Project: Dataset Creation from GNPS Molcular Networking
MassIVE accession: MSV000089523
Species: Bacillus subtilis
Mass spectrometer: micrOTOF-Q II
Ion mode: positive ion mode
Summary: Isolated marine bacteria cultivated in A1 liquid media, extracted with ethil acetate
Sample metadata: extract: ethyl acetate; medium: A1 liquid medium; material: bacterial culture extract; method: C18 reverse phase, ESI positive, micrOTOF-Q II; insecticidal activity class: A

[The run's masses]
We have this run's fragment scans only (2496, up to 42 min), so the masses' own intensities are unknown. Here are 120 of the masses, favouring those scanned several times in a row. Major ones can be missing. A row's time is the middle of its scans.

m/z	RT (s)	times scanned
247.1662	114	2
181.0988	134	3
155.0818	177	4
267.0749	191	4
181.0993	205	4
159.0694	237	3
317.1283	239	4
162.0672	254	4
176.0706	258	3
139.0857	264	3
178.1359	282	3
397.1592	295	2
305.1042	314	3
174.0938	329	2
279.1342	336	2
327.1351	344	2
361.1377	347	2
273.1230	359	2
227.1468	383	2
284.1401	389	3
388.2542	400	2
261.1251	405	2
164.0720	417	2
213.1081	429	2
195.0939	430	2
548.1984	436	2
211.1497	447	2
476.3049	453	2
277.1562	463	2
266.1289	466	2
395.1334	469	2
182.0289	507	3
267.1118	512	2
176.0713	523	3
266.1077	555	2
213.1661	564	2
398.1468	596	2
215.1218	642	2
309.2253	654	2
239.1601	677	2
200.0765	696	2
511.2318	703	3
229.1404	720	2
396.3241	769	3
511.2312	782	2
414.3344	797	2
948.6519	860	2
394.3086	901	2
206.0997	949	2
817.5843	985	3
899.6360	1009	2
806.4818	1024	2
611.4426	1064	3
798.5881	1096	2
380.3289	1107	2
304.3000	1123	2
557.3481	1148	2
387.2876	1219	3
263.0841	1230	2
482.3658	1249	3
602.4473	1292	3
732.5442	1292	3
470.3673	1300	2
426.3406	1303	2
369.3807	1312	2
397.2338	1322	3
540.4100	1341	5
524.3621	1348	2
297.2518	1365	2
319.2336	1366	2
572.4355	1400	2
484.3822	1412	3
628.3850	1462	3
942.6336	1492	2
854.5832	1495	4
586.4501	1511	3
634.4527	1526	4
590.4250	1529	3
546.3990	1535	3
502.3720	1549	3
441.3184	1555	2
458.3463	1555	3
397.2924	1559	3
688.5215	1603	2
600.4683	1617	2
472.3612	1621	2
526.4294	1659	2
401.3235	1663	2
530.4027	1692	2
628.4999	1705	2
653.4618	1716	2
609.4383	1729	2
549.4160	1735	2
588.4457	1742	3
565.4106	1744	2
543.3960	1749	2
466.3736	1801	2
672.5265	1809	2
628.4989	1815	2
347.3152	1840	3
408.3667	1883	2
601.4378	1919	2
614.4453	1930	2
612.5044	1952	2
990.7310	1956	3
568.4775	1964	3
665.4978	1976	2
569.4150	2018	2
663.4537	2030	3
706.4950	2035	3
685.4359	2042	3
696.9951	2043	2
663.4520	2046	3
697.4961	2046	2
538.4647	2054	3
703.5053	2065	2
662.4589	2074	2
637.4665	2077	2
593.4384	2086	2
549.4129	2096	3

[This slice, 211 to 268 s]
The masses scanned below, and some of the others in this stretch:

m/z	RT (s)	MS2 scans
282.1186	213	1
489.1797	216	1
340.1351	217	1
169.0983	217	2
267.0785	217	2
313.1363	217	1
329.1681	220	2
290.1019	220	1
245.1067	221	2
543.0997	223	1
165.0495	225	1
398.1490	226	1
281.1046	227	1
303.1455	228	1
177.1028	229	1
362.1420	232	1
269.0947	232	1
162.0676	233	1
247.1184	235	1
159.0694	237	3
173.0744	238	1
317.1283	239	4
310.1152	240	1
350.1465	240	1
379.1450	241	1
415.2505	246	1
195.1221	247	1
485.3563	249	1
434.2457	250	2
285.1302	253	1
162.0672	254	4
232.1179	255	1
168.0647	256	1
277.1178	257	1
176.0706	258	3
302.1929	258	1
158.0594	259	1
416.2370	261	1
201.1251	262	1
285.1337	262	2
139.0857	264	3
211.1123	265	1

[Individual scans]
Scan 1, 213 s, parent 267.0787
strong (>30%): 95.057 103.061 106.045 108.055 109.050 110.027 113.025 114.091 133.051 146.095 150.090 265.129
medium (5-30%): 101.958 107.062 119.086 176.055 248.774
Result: Tentative formulas, best first: C12H15N2O3S+, score 0.13. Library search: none.

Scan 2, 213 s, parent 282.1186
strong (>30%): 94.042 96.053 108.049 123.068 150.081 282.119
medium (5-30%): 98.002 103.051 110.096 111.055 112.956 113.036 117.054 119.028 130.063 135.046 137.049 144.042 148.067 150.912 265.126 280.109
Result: Tentative composition C11H16N5O4+.

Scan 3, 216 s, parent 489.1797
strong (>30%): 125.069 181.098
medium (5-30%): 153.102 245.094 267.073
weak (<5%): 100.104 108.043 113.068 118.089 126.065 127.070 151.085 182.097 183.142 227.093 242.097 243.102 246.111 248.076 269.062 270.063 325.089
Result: Tentative composition C20H33N4O6S2+.
Peaks:
- 153.102: C8H13N2O+
- 125.069: C6H9N2O+

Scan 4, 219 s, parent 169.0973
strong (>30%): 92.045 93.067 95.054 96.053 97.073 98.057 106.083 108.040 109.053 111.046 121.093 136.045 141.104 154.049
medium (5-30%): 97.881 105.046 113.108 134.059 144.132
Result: Neutral losses: H2O + NH3 to 134.059, CH4S to 121.093. Low-mass fragments fit 113.108 C6H13N2+. Formula: undetermined. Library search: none.

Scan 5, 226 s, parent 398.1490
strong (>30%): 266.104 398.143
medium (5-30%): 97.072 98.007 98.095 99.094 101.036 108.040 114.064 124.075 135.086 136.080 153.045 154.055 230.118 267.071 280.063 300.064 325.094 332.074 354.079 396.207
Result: Neutral losses: C5H8O4 to 266.104. Low-mass fragments fit 98.095 C6H12N+. Formula: undetermined. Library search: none.

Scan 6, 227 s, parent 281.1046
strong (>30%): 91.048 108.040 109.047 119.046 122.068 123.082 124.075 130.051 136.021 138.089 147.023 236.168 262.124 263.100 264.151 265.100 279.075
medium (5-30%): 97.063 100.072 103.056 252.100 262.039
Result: Tentative composition C12H17N4O2S+. A better scan would help confirm this.

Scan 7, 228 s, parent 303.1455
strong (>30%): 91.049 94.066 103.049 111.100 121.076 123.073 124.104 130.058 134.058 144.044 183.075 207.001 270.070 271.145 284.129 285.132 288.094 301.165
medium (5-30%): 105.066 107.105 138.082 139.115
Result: Neutral losses: H2O to 285.132. Low-mass fragments fit 94.066 C6H8N+. Formula: undetermined. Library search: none.

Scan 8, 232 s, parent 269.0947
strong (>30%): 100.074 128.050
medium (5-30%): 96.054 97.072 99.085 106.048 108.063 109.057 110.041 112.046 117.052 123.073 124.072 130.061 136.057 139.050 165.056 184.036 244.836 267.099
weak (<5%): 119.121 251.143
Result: Low-mass fragments fit 117.052 C5H9O3+, 106.048 C3H8NO3+. Formula: undetermined. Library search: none.

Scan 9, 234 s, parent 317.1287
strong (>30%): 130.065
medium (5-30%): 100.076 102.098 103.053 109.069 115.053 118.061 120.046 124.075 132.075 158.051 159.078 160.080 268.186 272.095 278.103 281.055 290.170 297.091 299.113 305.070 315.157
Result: Tentative composition C20H17N2O2+.
Peaks:
- 299.113: C20H15N2O+ (H2O lost)
- 130.065: C9H8N+
- 124.075: C7H10NO+
- 115.053: C9H7+
- 103.053: C8H7+
Ranked candidates for C20H16N2O2 [M+H]+:
- N-[2-(furan-2-yl)phenyl]-2-(1H-indol-3-yl)acetamide, O=C(Cc1c[nH]c2ccccc12)Nc1ccccc1-c1ccco1 (0.15)
- none of these (0.85)

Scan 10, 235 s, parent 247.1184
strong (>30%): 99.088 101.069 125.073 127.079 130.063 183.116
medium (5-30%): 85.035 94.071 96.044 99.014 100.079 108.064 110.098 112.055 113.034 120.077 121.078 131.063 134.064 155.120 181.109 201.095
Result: Low-mass fragments fit 101.069 C4H9N2O+. Formula: undetermined. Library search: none.

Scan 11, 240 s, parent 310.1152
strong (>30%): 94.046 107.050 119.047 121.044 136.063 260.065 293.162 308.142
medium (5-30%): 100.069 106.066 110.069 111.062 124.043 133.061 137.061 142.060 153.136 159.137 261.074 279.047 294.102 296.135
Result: Formula: undetermined. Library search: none.

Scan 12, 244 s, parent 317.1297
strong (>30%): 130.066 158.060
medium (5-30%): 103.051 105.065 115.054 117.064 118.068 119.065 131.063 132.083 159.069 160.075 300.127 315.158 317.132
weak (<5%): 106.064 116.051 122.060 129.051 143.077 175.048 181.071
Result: Tentative composition C20H17N2O2+.
Peaks:
- 175.048: C9H7N2O2+
- 160.075: C10H10NO+
- 158.060: C10H8NO+
- 130.066: C9H8N+
- 117.064: C4H9N2O2+
- 115.054: C9H7+
- 106.064: C7H8N+
- 103.051: C3H7N2O2+

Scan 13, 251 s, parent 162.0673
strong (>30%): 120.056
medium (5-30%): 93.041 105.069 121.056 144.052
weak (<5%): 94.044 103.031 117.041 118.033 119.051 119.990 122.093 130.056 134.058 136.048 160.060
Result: Neutral losses: C2H2O to 120.056. Tentative formulas, best first: C8H8N3O+, score 0.10. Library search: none.

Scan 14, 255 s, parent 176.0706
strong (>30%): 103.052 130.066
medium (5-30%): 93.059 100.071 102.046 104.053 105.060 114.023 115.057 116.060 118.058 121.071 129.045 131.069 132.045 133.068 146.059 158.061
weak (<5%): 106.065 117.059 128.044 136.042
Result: C10H10NO2+; most likely C10H9NO2 as [M+H]+. No structure assigned. A better scan would help confirm this.
Peaks:
- 158.061: C10H8NO+ (H2O lost)
- 146.059: C9H8NO+ (CH2O lost)
- 132.045: C8H6NO+ (C2H4O lost)
- 130.066: C9H8N+ (CH2O2 lost)
- 103.052: C8H7+ (C2H3NO2 lost)

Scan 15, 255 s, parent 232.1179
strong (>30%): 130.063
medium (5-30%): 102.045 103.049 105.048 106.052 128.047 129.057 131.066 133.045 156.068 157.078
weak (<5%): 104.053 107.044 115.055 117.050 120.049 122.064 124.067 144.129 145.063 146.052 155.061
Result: Tentative formulas, best first: C10H18NO5+, score 0.27; C14H18NS+, score 0.09. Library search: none.

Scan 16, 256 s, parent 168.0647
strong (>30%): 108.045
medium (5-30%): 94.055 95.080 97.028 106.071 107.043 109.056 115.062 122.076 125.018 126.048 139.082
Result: Tentative formulas, best first: C8H10NO3+, score 0.48. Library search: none.

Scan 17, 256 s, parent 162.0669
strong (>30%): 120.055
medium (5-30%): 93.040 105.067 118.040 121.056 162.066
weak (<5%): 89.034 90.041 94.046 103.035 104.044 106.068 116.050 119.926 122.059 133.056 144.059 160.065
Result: Neutral losses: C2H2O to 120.055. Tentative formulas, best first: C8H8N3O+, score 0.42. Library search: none.

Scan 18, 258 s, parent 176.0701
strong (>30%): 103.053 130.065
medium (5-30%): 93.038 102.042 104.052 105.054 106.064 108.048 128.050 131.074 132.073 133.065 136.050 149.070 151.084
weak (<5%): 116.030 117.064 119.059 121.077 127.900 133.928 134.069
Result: C10H10NO2+; most likely C10H9NO2 as [M+H]+. No structure assigned.
Peaks:
- 133.065: C9H9O+ (HNCO lost)
- 130.065: C9H8N+ (CH2O2 lost)
- 128.050: C9H6N+ (CH4O2 lost)
- 106.064: C7H8N+ (C3H2O2 lost)
- 103.053: C8H7+ (C2H3NO2 lost)

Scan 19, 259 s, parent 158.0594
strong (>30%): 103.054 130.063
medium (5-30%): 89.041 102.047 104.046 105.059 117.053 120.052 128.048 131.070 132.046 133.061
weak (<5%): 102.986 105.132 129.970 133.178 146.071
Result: The ion is C10H8NO+. Another ion of the same compound would help confirm this.
Peaks:
- 130.063: C9H8N+ (CO lost)
- 128.048: C9H6N+ (CH2O lost)
- 103.054: C8H7+ (C2HNO lost)

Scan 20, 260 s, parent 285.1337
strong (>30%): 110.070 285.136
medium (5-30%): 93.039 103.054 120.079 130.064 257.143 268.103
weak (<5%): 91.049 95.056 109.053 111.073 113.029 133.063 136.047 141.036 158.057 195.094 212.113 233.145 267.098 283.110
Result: Tentative composition C15H17N4O2+. Class: Carboxylic acids and derivatives.
Peaks:
- 285.136: C15H17N4O2+ precursor
- 133.063: C9H9O+
- 130.064: C9H8N+
- 120.079: C8H10N+
- 110.070: C5H8N3+
- 103.054: C8H7+
- 91.049: C2H7N2O2+

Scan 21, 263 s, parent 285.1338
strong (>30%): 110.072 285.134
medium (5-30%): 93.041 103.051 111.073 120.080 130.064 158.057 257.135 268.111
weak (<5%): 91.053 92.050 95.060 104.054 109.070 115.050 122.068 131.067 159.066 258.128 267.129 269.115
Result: Tentative composition C15H17N4O2+. Class: Carboxylic acids and derivatives.
Peaks:
- 285.134: C15H17N4O2+ precursor
- 159.066: C8H7N4+
- 130.064: C9H8N+
- 120.080: C8H10N+
- 115.050: C4H7N2O2+
- 110.072: C5H8N3+
- 103.051: C3H7N2O2+
- 95.060: C5H7N2+
- 92.050: C6H6N+
- 91.053: C7H7+

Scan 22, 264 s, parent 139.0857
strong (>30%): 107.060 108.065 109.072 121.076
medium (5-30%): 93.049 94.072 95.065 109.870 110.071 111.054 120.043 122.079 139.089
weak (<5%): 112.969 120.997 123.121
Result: The ion is C7H11N2O+. A better scan would help confirm this.

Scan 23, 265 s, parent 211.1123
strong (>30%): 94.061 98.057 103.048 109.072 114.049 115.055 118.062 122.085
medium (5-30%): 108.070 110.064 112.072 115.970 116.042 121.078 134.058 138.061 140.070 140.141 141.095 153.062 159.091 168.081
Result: Tentative composition C15H15O+. Another ion of the same compound would help confirm this. Some main peaks are unassigned, so the spectrum may be mixed.

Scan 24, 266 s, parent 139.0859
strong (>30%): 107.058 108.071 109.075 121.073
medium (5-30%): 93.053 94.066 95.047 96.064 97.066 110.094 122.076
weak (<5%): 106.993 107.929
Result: The ion is C7H11N2O+. A better scan would help confirm this.

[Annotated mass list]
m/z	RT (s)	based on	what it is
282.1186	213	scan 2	tentatively C11H16N5O4+
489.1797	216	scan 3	tentatively C20H33N4O6S2+
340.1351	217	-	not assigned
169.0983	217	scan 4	not assigned
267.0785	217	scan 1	not assigned
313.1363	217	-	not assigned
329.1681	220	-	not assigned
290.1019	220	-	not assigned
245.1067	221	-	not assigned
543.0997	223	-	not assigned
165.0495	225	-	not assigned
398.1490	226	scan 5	not assigned
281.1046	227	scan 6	tentatively C12H17N4O2S+
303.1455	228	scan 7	not assigned
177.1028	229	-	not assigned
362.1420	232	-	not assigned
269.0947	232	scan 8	not assigned
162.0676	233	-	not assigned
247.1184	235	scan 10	not assigned
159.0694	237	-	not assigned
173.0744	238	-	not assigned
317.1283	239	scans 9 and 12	tentatively C20H17N2O2+
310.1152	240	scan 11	not assigned
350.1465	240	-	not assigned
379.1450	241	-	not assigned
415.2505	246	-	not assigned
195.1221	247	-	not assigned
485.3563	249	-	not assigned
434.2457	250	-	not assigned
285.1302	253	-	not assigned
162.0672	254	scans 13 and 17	not assigned
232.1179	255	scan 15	not assigned
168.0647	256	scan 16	not assigned
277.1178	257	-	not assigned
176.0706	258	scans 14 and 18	probably C10H9NO2 [M+H]+
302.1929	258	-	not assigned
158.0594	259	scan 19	probably C10H8NO+
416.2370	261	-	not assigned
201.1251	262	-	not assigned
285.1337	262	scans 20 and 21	tentatively C15H17N4O2+
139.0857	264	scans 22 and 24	probably C7H11N2O+
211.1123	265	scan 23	tentatively C15H15O+ (the spectrum may be mixed)